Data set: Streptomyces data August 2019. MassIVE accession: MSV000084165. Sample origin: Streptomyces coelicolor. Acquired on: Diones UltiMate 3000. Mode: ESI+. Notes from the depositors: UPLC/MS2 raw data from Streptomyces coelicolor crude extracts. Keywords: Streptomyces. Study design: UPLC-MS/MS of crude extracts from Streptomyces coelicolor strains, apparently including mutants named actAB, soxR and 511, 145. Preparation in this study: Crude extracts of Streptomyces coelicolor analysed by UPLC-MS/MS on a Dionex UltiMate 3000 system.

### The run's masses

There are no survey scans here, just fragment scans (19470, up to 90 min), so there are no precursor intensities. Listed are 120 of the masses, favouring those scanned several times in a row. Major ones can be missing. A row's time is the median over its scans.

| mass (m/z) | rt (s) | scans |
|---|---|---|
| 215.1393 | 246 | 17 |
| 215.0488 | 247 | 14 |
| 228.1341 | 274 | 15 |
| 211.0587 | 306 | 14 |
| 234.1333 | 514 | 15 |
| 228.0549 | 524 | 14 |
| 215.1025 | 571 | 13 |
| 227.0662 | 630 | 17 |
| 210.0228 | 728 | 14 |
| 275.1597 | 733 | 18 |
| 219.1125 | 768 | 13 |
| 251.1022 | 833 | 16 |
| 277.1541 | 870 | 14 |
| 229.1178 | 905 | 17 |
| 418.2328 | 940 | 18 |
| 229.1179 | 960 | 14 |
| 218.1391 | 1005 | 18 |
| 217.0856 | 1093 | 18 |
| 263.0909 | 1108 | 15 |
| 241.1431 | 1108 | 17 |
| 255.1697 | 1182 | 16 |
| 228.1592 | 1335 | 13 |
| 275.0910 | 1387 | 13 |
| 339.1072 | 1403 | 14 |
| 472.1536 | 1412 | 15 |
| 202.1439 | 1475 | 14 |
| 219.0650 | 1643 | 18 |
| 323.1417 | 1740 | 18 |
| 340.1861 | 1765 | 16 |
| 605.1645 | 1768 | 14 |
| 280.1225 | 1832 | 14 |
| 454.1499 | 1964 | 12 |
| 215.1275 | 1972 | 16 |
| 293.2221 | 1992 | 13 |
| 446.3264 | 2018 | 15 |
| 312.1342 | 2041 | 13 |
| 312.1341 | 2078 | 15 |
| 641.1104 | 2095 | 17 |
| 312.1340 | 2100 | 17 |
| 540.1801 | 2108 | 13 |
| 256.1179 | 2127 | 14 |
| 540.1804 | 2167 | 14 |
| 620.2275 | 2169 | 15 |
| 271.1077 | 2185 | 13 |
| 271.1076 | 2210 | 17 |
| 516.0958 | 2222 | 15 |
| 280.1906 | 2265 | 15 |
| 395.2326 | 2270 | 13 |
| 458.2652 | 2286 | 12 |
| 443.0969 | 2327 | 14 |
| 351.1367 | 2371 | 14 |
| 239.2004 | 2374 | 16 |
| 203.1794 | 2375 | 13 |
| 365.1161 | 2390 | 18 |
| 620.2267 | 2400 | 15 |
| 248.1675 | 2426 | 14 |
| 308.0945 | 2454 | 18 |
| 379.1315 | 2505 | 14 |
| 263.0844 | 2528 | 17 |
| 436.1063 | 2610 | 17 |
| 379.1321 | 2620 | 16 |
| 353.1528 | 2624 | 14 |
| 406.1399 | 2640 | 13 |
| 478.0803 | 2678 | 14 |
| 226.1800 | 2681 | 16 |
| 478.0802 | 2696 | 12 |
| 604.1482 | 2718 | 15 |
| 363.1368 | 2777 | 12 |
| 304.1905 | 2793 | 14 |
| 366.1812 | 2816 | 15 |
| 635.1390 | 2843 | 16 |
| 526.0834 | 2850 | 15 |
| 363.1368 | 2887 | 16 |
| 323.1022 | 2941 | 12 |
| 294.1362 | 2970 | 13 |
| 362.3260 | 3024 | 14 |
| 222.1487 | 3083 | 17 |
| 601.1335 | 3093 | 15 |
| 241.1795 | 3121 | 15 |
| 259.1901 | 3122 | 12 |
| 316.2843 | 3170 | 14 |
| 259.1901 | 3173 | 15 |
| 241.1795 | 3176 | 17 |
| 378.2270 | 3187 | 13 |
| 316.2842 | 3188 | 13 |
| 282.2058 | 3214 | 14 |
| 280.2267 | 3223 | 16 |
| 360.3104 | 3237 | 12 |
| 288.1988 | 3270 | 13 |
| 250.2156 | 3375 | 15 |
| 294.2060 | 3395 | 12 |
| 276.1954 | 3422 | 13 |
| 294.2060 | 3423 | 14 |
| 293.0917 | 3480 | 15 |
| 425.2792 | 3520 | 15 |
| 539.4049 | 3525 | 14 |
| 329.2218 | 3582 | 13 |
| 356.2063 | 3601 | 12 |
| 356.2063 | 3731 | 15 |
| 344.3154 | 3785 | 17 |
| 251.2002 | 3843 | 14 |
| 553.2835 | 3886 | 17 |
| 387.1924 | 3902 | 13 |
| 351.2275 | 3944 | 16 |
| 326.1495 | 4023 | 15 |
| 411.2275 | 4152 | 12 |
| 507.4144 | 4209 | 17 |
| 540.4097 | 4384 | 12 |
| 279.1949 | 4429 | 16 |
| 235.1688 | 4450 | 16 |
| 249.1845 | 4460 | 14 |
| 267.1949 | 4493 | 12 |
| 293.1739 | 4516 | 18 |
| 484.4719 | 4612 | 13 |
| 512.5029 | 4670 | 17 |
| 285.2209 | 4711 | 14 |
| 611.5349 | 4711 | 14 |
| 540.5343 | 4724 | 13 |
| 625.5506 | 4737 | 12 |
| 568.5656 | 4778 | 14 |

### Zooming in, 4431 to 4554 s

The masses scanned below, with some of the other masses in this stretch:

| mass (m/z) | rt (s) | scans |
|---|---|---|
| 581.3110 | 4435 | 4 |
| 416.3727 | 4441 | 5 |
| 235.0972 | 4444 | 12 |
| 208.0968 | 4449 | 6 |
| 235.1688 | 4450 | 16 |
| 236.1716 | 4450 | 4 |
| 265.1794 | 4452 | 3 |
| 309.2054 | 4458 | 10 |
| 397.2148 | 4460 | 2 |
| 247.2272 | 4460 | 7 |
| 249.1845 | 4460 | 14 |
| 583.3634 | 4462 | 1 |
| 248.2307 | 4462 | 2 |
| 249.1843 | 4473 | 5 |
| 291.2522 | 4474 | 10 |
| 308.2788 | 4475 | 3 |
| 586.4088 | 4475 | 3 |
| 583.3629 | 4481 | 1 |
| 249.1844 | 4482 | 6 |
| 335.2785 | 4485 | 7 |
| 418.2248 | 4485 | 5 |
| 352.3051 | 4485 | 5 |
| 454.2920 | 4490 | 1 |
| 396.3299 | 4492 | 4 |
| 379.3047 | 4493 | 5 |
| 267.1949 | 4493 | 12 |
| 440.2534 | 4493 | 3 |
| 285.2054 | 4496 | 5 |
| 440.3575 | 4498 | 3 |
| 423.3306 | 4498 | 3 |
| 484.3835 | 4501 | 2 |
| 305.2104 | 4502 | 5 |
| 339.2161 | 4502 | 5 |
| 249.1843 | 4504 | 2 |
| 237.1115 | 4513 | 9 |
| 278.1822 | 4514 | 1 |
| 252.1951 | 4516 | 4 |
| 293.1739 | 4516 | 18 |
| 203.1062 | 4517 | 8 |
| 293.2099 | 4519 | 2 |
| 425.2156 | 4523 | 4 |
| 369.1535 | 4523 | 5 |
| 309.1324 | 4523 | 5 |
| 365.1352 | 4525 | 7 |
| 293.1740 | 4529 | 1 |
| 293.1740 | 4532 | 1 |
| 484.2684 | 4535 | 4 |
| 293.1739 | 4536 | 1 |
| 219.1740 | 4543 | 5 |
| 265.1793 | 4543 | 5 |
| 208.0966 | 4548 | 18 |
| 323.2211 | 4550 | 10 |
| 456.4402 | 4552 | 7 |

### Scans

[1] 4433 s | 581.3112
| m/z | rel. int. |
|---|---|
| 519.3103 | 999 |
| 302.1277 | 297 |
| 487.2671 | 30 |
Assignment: Candidate ion formulas, none certain: C34H45O8+ 0.19.

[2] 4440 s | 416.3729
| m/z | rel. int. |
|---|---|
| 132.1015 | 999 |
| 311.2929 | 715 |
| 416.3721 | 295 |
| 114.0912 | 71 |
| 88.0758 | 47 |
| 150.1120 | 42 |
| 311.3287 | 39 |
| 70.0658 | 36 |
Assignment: [M+H]+ of C24H49NO4; a weak lead is CCCCCCCCCCCCCCCCCC(=O)OCCN(CCO)CCO or something close to it. Estimated probability 0.64.
Fragment ions:
416.3721 C24H50NO4+ (precursor)
311.2929 C20H39O2+
150.1120 C6H16NO3+
132.1015 C6H14NO2+
114.0912 C6H12NO+
88.0758 C4H10NO+

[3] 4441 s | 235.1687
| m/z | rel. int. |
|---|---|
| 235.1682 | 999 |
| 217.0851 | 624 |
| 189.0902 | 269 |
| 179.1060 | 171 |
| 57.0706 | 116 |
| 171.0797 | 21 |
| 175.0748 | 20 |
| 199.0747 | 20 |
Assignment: Best ion formula, uncertain: C15H23O2+.

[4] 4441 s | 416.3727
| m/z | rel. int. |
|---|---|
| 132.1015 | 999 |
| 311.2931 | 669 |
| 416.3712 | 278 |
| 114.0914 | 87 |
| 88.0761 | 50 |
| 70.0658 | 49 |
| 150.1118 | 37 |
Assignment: [M+H]+ of C24H49NO4; a weak lead is CCCCCCCCCCCCCCCCCC(=O)OCCN(CCO)CCO or something close to it. Estimated probability 0.64.
Fragment ions:
416.3712 C24H50NO4+ (precursor)
311.2931 C20H39O2+
132.1015 C6H14NO2+
114.0914 C6H12NO+
88.0761 C4H10NO+
70.0658 C4H8N+

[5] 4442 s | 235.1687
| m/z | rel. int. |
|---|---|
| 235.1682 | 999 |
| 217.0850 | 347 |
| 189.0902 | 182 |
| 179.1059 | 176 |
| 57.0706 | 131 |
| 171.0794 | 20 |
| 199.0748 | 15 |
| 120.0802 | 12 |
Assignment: Best ion formula, uncertain: C15H23O2+.

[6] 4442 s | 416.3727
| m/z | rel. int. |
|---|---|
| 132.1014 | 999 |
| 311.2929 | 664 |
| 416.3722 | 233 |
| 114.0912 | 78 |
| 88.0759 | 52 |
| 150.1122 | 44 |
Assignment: [M+H]+ of C24H49NO4; a weak lead is CCCCCCCCCCCCCCCCCC(=O)OCCN(CCO)CCO or something close to it. Estimated probability 0.64.
Fragment ions:
416.3722 C24H50NO4+ (precursor)
311.2929 C20H39O2+
150.1122 C6H16NO3+
132.1014 C6H14NO2+
114.0912 C6H12NO+
88.0759 C4H10NO+

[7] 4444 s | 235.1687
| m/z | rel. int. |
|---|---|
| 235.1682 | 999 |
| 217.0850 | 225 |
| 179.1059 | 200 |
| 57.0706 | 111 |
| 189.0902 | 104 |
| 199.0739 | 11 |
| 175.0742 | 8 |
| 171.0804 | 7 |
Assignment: Best ion formula, uncertain: C15H23O2+.

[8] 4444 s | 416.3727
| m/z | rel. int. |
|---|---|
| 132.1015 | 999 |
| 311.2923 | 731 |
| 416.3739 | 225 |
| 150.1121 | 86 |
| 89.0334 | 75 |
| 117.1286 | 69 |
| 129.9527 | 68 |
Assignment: [M+H]+ of C24H49NO4; a weak lead is CCCCCCCCCCCCCCCCCC(=O)OCCN(CCO)CCO or something close to it. Estimated probability 0.62. Class: Fatty Acyls.
Fragment ions:
416.3739 C24H50NO4+ (precursor)
311.2923 C20H39O2+
150.1121 C6H16NO3+
132.1015 C6H14NO2+

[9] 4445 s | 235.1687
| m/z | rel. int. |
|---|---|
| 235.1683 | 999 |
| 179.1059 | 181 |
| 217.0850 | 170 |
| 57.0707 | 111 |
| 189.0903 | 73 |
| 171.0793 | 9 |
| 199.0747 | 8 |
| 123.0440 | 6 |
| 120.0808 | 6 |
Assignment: [M+H]+ of C15H22O2; a weak lead is 3,5-Ditert-butyl-4-hydroxybenzaldehyde, CC(C)(C)c1cc(C=O)cc(C(C)(C)C)c1O or something close to it. Estimated probability 0.67.
Fragment ions:
235.1683 C15H23O2+ (precursor)
179.1059 C11H15O2+
57.0707 C4H9+
Chance of each structure for C15H22O2 [M+H]+:
3,5-Ditert-butyl-4-hydroxybenzaldehyde, CC(C)(C)c1cc(C=O)cc(C(C)(C)C)c1O: 36%
3,5-Di-tert-butylsalicylaldehyde, CC(C)(C)c1cc(C=O)c(O)c(C(C)(C)C)c1: 12%
not listed: 52%

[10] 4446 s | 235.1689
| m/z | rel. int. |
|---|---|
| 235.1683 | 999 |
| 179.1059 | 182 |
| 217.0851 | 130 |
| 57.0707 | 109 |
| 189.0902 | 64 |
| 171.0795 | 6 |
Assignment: [M+H]+ of C15H22O2; a weak lead is 3,5-Ditert-butyl-4-hydroxybenzaldehyde, CC(C)(C)c1cc(C=O)cc(C(C)(C)C)c1O or something close to it. Estimated probability 0.67.
Fragment ions:
235.1683 C15H23O2+ (precursor)
179.1059 C11H15O2+
57.0707 C4H9+
Chance of each structure for C15H22O2 [M+H]+:
3,5-Ditert-butyl-4-hydroxybenzaldehyde, CC(C)(C)c1cc(C=O)cc(C(C)(C)C)c1O: 36%
3,5-Di-tert-butylsalicylaldehyde, CC(C)(C)c1cc(C=O)c(O)c(C(C)(C)C)c1: 12%
not listed: 52%

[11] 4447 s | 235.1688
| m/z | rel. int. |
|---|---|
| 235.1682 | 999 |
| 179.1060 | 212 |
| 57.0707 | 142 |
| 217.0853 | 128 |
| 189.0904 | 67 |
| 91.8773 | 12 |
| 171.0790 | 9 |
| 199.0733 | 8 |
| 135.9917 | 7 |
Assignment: [M+H]+ of C15H22O2; a weak lead is 3,5-Ditert-butyl-4-hydroxybenzaldehyde, CC(C)(C)c1cc(C=O)cc(C(C)(C)C)c1O or something close to it. Estimated probability 0.66.
Fragment ions:
235.1682 C15H23O2+ (precursor)
179.1060 C11H15O2+
57.0707 C4H9+
Chance of each structure for C15H22O2 [M+H]+:
3,5-Ditert-butyl-4-hydroxybenzaldehyde, CC(C)(C)c1cc(C=O)cc(C(C)(C)C)c1O: 35%
3,5-Di-tert-butylsalicylaldehyde, CC(C)(C)c1cc(C=O)c(O)c(C(C)(C)C)c1: 12%
not listed: 53%

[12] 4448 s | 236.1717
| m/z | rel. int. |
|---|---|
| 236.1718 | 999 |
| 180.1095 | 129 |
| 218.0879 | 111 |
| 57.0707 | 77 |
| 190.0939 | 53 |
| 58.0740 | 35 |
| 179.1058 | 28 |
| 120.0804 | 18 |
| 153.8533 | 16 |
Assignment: Mass differences fit C4H8 to 180.1095.

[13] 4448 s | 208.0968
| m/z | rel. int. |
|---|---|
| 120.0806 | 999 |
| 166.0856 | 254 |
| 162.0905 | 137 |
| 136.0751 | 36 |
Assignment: [M+H]+ of C11H13NO3; best candidate, uncertain: N-acetylphenylalanine, CC(=O)NC(Cc1ccccc1)C(=O)O. Estimated probability 0.61. Class: Carboxylic acids and derivatives.
Fragment ions:
166.0856 C9H12NO2+
162.0905 C10H12NO+
120.0806 C8H10N+
Chance of each structure for C11H13NO3 [M+H]+:
N-acetylphenylalanine, CC(=O)NC(Cc1ccccc1)C(=O)O: 61%
not listed: 39%

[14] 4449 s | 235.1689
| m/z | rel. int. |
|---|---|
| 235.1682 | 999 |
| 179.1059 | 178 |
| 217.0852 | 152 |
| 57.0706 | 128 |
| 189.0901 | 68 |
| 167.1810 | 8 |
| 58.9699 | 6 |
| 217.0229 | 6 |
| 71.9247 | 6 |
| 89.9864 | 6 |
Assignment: [M+H]+ of C15H22O2; a weak lead is 3,5-Ditert-butyl-4-hydroxybenzaldehyde, CC(C)(C)c1cc(C=O)cc(C(C)(C)C)c1O or something close to it. Estimated probability 0.67.
Fragment ions:
235.1682 C15H23O2+ (precursor)
179.1059 C11H15O2+
57.0706 C4H9+
Chance of each structure for C15H22O2 [M+H]+:
3,5-Ditert-butyl-4-hydroxybenzaldehyde, CC(C)(C)c1cc(C=O)cc(C(C)(C)C)c1O: 35%
3,5-Di-tert-butylsalicylaldehyde, CC(C)(C)c1cc(C=O)c(O)c(C(C)(C)C)c1: 12%
not listed: 53%

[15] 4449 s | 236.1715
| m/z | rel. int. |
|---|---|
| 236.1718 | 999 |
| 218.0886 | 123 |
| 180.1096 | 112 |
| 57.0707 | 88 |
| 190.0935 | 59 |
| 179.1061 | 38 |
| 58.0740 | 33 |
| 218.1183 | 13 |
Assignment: Best ion formula, uncertain: C15H23O2+. The selected precursor is its M+1 isotope peak.

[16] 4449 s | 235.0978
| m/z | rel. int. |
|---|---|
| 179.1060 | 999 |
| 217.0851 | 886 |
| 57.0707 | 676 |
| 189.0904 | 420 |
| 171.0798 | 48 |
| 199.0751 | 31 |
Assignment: Likely formula C13H14O4 ([M+H]+, ion C13H15O4+). Estimated probability 0.97.
Fragment ions:
217.0851 C13H13O3+
189.0904 C12H13O2+
179.1060 C11H15O2+
171.0798 C12H11O+
57.0707 C4H9+

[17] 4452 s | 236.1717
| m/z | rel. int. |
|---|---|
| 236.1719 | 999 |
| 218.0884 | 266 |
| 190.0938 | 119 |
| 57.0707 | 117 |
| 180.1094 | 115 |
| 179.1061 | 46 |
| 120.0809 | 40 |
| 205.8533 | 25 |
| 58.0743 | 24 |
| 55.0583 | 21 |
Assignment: Mass differences fit C4H8 to 180.1094.

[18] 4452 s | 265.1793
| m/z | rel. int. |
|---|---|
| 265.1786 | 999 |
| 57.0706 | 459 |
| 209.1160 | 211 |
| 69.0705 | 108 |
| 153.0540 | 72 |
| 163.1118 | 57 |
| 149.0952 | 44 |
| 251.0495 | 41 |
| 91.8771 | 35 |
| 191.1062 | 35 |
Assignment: Likely formula C16H24O3 ([M+H]+, ion C16H25O3+). Estimated probability 0.90.
Fragment ions:
265.1786 C16H25O3+ (precursor)
209.1160 C12H17O3+
191.1062 C12H15O2+
163.1118 C11H15O+
153.0540 C8H9O3+
149.0952 C10H13O+
69.0705 C5H9+
57.0706 C4H9+

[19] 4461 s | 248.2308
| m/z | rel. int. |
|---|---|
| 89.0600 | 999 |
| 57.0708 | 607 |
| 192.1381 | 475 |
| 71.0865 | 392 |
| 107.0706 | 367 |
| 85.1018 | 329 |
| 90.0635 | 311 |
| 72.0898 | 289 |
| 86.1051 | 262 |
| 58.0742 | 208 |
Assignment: Best ion formula, uncertain: C14H31O3+. The selected precursor is its M+1 isotope peak.

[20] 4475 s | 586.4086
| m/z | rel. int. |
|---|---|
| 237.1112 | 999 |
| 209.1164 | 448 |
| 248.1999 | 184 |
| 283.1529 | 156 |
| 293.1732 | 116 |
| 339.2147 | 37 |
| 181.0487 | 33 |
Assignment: Candidate ion formulas, none certain: C35H56NO6+ 0.43; C28H61NO9P+ 0.22.

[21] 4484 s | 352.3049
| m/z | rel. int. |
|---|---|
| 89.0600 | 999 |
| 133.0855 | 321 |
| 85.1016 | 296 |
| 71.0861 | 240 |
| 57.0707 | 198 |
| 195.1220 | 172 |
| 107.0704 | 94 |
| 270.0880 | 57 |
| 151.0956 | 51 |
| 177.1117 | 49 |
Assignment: [M+NH4]+ of C18H38O5; a weak lead is 2-[2-[2-(2-decoxyethoxy)ethoxy]ethoxy]ethanol, CCCCCCCCCCOCCOCCOCCOCCO or something close to it. Estimated probability 0.58.
Fragment ions:
195.1220 C8H19O5+
151.0956 C6H15O4+
107.0704 C4H11O3+
85.1016 C6H13+
71.0861 C5H11+
57.0707 C4H9+

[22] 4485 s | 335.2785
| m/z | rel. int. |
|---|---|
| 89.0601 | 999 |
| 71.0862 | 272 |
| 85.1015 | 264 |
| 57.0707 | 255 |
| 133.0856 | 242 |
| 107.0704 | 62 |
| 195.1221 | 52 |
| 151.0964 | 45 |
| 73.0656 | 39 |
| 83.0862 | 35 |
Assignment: Comes out with scan 21, and the two masses fit one molecule, C18H38O5, as [M+NH4]+ there and [M+H]+ here. [M+H]+ of C18H38O5; a weak lead is 2-[2-[2-(2-decoxyethoxy)ethoxy]ethoxy]ethanol, CCCCCCCCCCOCCOCCOCCOCCO or something close to it. Estimated probability 0.70. Class: Organooxygen compounds.
Fragment ions:
195.1221 C8H19O5+
151.0964 C6H15O4+
107.0704 C4H11O3+
85.1015 C6H13+
71.0862 C5H11+
57.0707 C4H9+

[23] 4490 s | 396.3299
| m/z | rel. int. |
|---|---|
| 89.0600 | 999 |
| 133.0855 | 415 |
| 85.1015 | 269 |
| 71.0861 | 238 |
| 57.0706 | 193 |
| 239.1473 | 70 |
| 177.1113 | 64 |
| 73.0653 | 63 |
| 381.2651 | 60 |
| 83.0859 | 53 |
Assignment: [M+NH4]+ of C20H42O6; a weak lead is 2-[2-[2-[2-(2-decoxyethoxy)ethoxy]ethoxy]ethoxy]ethanol, CCCCCCCCCCOCCOCCOCCOCCOCCO or something close to it. Estimated probability 0.52.
Fragment ions:
239.1473 C10H23O6+
177.1113 C8H17O4+
133.0855 C6H13O3+
89.0600 C4H9O2+
85.1015 C6H13+
83.0859 C6H11+
73.0653 C4H9O+
71.0861 C5H11+
57.0706 C4H9+

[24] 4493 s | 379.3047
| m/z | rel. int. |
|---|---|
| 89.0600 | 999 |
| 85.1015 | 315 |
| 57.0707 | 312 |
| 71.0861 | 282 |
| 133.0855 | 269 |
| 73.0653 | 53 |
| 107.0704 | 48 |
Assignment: Elutes with scan 23, and the two masses fit one molecule, C20H42O6, as [M+NH4]+ there and [M+H]+ here. [M+H]+ of C20H42O6; a weak lead is 2-[2-[2-[2-(2-decoxyethoxy)ethoxy]ethoxy]ethoxy]ethanol, CCCCCCCCCCOCCOCCOCCOCCOCCO or something close to it. Estimated probability 0.63.
Fragment ions:
133.0855 C6H13O3+
107.0704 C4H11O3+
89.0600 C4H9O2+
85.1015 C6H13+
73.0653 C4H9O+
71.0861 C5H11+
57.0707 C4H9+

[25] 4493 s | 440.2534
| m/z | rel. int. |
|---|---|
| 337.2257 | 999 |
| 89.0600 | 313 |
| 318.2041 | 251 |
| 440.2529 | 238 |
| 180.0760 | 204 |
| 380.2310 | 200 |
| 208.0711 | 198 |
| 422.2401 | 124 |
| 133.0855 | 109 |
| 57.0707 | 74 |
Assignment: Likely formula C25H33N3O4 ([M+H]+, ion C25H34N3O4+). Estimated probability 0.73.
Fragment ions:
440.2529 C25H34N3O4+ (precursor)
422.2401 C25H32N3O3+
380.2310 C23H30N3O2+
337.2257 C22H29N2O+
318.2041 C19H28NO3+
208.0711 C9H10N3O3+
180.0760 C8H10N3O2+
57.0707 C4H9+

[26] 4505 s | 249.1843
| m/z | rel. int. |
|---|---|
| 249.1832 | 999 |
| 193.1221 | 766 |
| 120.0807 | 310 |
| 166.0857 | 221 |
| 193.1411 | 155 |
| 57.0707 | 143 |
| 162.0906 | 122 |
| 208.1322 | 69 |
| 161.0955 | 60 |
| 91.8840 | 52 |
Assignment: Mass differences fit C4H8 to 193.1221. Small ions: 57.0707 C4H9+.

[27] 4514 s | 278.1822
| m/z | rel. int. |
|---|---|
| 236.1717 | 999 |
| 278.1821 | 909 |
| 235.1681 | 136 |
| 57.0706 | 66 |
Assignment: Mass differences fit C2H2O to 236.1717. Small ions: 57.0706 C4H9+.

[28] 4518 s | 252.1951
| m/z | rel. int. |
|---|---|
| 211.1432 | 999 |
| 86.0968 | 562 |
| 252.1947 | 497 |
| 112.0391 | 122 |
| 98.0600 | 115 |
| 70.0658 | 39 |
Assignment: The ion is C15H26NO2+.

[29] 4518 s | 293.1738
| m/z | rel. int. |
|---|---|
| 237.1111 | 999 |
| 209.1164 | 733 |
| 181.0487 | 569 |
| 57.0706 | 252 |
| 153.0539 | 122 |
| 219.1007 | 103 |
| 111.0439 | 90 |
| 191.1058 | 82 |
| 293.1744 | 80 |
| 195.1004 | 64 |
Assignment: Likely formula C17H24O4 ([M+H]+, ion C17H25O4+). Estimated probability 0.82.
Fragment ions:
293.1744 C17H25O4+ (precursor)
237.1111 C13H17O4+
219.1007 C13H15O3+
209.1164 C12H17O3+
195.1004 C11H15O3+
191.1058 C12H15O2+
181.0487 C9H9O4+
153.0539 C8H9O3+
111.0439 C6H7O2+
57.0706 C4H9+

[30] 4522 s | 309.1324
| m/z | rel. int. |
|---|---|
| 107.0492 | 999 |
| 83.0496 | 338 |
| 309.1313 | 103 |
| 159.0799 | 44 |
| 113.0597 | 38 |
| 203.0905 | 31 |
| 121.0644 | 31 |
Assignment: Candidate ion formulas, none certain: C16H21O6+ 0.74. Top candidate: [M+H]+ of C16H20O6. Under C16H21O6+: peaks explained: 159.0799 C11H11O+, 107.0492 C7H7O+, 83.0496 C5H7O+.

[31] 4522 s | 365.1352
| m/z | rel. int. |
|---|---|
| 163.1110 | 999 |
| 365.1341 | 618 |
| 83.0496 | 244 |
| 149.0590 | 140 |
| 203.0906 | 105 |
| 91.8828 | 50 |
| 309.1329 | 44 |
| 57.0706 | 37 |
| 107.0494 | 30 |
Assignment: Candidate ion formulas, none certain: C17H21N2O7+ 0.24; C18H25N2O2S2+ 0.12; C20H22NaO5+ 0.10. Small ions: 83.0496 C5H7O+.

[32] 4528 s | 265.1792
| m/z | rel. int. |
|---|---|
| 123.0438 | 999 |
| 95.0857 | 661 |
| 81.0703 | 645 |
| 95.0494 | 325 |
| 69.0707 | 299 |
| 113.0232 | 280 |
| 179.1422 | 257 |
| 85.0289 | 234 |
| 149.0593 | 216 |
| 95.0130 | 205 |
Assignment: The ion is C16H25O3+. Estimated probability 0.99.
Fragment ions:
179.1422 C12H19O+
149.0593 C9H9O2+
123.0438 C7H7O2+
113.0232 C5H5O3+
95.0857 C7H11+
95.0494 C6H7O+
95.0130 C5H3O2+
85.0289 C4H5O2+
81.0703 C6H9+
69.0707 C5H9+

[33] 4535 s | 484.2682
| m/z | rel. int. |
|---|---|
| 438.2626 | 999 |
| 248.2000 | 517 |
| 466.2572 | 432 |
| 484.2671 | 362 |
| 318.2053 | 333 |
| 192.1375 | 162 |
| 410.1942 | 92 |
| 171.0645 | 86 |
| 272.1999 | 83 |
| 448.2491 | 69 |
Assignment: The ion is C28H38NO6+. Estimated probability 0.98.
Fragment ions:
484.2671 C28H38NO6+ (precursor)
466.2572 C28H36NO5+
448.2491 C28H34NO4+
438.2626 C27H36NO4+
410.1942 C24H28NO5+
318.2053 C19H28NO3+
272.1999 C18H26NO+
248.2000 C16H26NO+
192.1375 C12H18NO+
171.0645 C8H11O4+

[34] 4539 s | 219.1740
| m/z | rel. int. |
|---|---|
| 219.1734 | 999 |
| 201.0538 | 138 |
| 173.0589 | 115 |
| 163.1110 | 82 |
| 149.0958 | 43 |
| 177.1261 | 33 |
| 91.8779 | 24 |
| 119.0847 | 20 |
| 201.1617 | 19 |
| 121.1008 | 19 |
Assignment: Likely formula C15H22O ([M+H]+, ion C15H23O+).

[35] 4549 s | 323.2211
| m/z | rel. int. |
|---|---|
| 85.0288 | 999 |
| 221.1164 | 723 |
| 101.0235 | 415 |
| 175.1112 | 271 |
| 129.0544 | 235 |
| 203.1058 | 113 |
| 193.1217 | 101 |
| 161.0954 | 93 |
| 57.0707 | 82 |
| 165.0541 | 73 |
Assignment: Likely formula C19H30O4 ([M+H]+, ion C19H31O4+). Estimated probability 0.92.
Fragment ions:
221.1164 C13H17O3+
193.1217 C12H17O2+
175.1112 C12H15O+
165.0541 C9H9O3+
161.0954 C11H13O+
129.0544 C6H9O3+
101.0235 C4H5O3+
85.0288 C4H5O2+
57.0707 C4H9+

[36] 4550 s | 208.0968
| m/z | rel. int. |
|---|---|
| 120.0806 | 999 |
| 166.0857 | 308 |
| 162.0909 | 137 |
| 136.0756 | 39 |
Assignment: Likely N-acetylphenylalanine, CC(=O)NC(Cc1ccccc1)C(=O)O or a close isomer (C11H13NO3, [M+H]+). Estimated probability 0.75. Class: Carboxylic acids and derivatives.
Fragment ions:
166.0857 C9H12NO2+
162.0909 C10H12NO+
120.0806 C8H10N+
Chance of each structure for C11H13NO3 [M+H]+:
N-acetylphenylalanine, CC(=O)NC(Cc1ccccc1)C(=O)O: 46%
not listed: 54%

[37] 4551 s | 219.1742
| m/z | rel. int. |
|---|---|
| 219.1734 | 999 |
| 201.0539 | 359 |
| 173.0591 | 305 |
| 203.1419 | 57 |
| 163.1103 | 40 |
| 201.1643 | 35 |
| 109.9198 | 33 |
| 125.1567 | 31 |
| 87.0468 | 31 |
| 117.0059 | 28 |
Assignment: Best ion formula, uncertain: C15H23O+.

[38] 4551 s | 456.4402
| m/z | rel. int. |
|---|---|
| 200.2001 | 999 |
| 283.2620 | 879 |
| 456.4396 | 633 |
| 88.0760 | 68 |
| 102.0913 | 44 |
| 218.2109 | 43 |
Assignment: Candidate ion formulas, none certain: C28H58NO3+ 0.88. Top candidate: [M+H]+ of C28H57NO3. Under C28H58NO3+: assigned ions: 283.2620 C18H35O2+, 218.2109 C12H28NO2+, 200.2001 C12H26NO+, 102.0913 C5H12NO+, 88.0760 C4H10NO+.

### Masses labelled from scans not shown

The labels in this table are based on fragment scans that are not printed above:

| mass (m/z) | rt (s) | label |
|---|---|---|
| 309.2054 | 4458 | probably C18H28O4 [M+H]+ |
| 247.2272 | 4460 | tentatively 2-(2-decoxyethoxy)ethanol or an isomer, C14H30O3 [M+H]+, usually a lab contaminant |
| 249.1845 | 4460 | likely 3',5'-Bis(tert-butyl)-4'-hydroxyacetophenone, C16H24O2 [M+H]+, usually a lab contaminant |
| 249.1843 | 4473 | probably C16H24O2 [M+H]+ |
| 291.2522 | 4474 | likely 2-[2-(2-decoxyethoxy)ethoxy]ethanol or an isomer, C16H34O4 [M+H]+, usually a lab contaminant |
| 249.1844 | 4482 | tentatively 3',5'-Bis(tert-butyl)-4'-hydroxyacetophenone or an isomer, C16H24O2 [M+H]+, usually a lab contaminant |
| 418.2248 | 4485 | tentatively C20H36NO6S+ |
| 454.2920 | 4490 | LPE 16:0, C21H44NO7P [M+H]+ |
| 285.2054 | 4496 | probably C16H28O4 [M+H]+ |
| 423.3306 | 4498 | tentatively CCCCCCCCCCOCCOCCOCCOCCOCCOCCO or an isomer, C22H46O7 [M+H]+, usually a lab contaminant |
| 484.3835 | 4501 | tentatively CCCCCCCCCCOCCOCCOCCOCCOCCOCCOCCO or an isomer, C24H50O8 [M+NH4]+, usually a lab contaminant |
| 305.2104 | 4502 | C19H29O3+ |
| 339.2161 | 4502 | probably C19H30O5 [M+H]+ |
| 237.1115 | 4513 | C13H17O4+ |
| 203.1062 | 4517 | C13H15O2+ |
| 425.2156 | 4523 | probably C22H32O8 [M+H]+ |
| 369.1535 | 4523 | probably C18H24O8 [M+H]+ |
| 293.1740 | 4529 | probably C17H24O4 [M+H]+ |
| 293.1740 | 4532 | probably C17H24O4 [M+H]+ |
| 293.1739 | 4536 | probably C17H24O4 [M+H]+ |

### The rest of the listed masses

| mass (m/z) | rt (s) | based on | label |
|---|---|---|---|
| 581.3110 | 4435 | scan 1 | unassigned |
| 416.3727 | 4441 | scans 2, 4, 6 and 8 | tentatively CCCCCCCCCCCCCCCCCC(=O)OCCN(CCO)CCO or an isomer, C24H49NO4 [M+H]+, usually a lab contaminant |
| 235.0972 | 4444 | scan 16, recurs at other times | probably C13H14O4 [M+H]+ (perhaps background, or a peak's tail) |
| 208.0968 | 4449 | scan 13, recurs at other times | tentatively N-acetylphenylalanine, C11H13NO3 [M+H]+ (perhaps background, or a peak's tail) |
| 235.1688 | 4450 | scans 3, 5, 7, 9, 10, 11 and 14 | tentatively 3,5-Ditert-butyl-4-hydroxybenzaldehyde or an isomer, C15H22O2 [M+H]+, usually a lab contaminant |
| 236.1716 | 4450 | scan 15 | perhaps an isotope peak of C15H23O2+ |
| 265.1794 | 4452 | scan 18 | probably C16H24O3 [M+H]+ |
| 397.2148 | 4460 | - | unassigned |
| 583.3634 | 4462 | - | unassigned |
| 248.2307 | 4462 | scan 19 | perhaps an isotope peak of C14H31O3+ |
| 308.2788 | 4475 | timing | probably [M+NH4]+ of the molecule that gives 291.2522 (likely 2-[2-(2-decoxyethoxy)ethoxy]ethanol or an isomer), usually a lab contaminant |
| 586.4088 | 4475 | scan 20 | unassigned |
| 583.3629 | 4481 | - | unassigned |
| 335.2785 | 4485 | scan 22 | tentatively 2-[2-[2-(2-decoxyethoxy)ethoxy]ethoxy]ethanol or an isomer, C18H38O5 [M+H]+, usually a lab contaminant |
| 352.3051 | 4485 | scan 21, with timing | probably [M+NH4]+ of the molecule that gives 335.2785 (C18H38O5), usually a lab contaminant |
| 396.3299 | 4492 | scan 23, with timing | probably [M+NH4]+ of the molecule that gives 379.3047 (C20H42O6), usually a lab contaminant |
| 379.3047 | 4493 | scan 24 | tentatively 2-[2-[2-[2-(2-decoxyethoxy)ethoxy]ethoxy]ethoxy]ethanol or an isomer, C20H42O6 [M+H]+, usually a lab contaminant |
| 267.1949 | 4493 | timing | probably [M+H-H2O]+ of the molecule that gives 285.2054 (C16H28O4) |
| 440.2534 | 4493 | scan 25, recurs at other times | probably C25H33N3O4 [M+H]+ (perhaps background, or a peak's tail) |
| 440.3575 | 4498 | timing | probably [M+NH4]+ of the molecule that gives 423.3306 (tentatively CCCCCCCCCCOCCOCCOCCOCCOCCOCCO or an isomer), usually a lab contaminant |
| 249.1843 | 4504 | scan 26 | unassigned |
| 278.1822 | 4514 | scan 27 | unassigned |
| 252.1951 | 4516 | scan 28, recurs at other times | probably C15H26NO2+ (perhaps background, or a peak's tail) |
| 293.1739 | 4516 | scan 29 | probably C17H24O4 [M+H]+ |
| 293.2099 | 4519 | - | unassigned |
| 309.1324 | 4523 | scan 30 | unassigned |
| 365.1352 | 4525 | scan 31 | unassigned |
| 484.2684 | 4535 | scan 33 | C28H38NO6+ |
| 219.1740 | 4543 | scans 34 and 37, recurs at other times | probably C15H22O [M+H]+ (perhaps background, or a peak's tail) |
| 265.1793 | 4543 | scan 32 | C16H25O3+ |
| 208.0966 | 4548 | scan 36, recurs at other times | likely N-acetylphenylalanine or an isomer, C11H13NO3 [M+H]+ (perhaps background, or a peak's tail) |
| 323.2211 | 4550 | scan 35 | probably C19H30O4 [M+H]+ |
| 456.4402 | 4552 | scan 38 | unassigned |

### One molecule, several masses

- At 4474 s, 2 masses probably come from one molecule, likely 2-[2-(2-decoxyethoxy)ethoxy]ethanol or an isomer (C16H34O4), usually a lab contaminant: 291.2522 [M+H]+ and 308.2788 [M+NH4]+.
- At 4485 s, 2 masses probably come from one molecule, tentatively 2-[2-[2-(2-decoxyethoxy)ethoxy]ethoxy]ethanol or an isomer (C18H38O5), usually a lab contaminant: 335.2785 [M+H]+ and 352.3051 [M+NH4]+.
- At 4493 s, 2 masses probably come from one molecule, tentatively 2-[2-[2-[2-(2-decoxyethoxy)ethoxy]ethoxy]ethoxy]ethanol or an isomer (C20H42O6), usually a lab contaminant: 379.3047 [M+H]+ and 396.3299 [M+NH4]+.
- At 4496 s, 2 masses probably come from one molecule, C16H28O4: 285.2054 [M+H]+ and 267.1949 [M+H-H2O]+.
- At 4498 s, 2 masses probably come from one molecule, tentatively CCCCCCCCCCOCCOCCOCCOCCOCCOCCO or an isomer (C22H46O7), usually a lab contaminant: 423.3306 [M+H]+ and 440.3575 [M+NH4]+.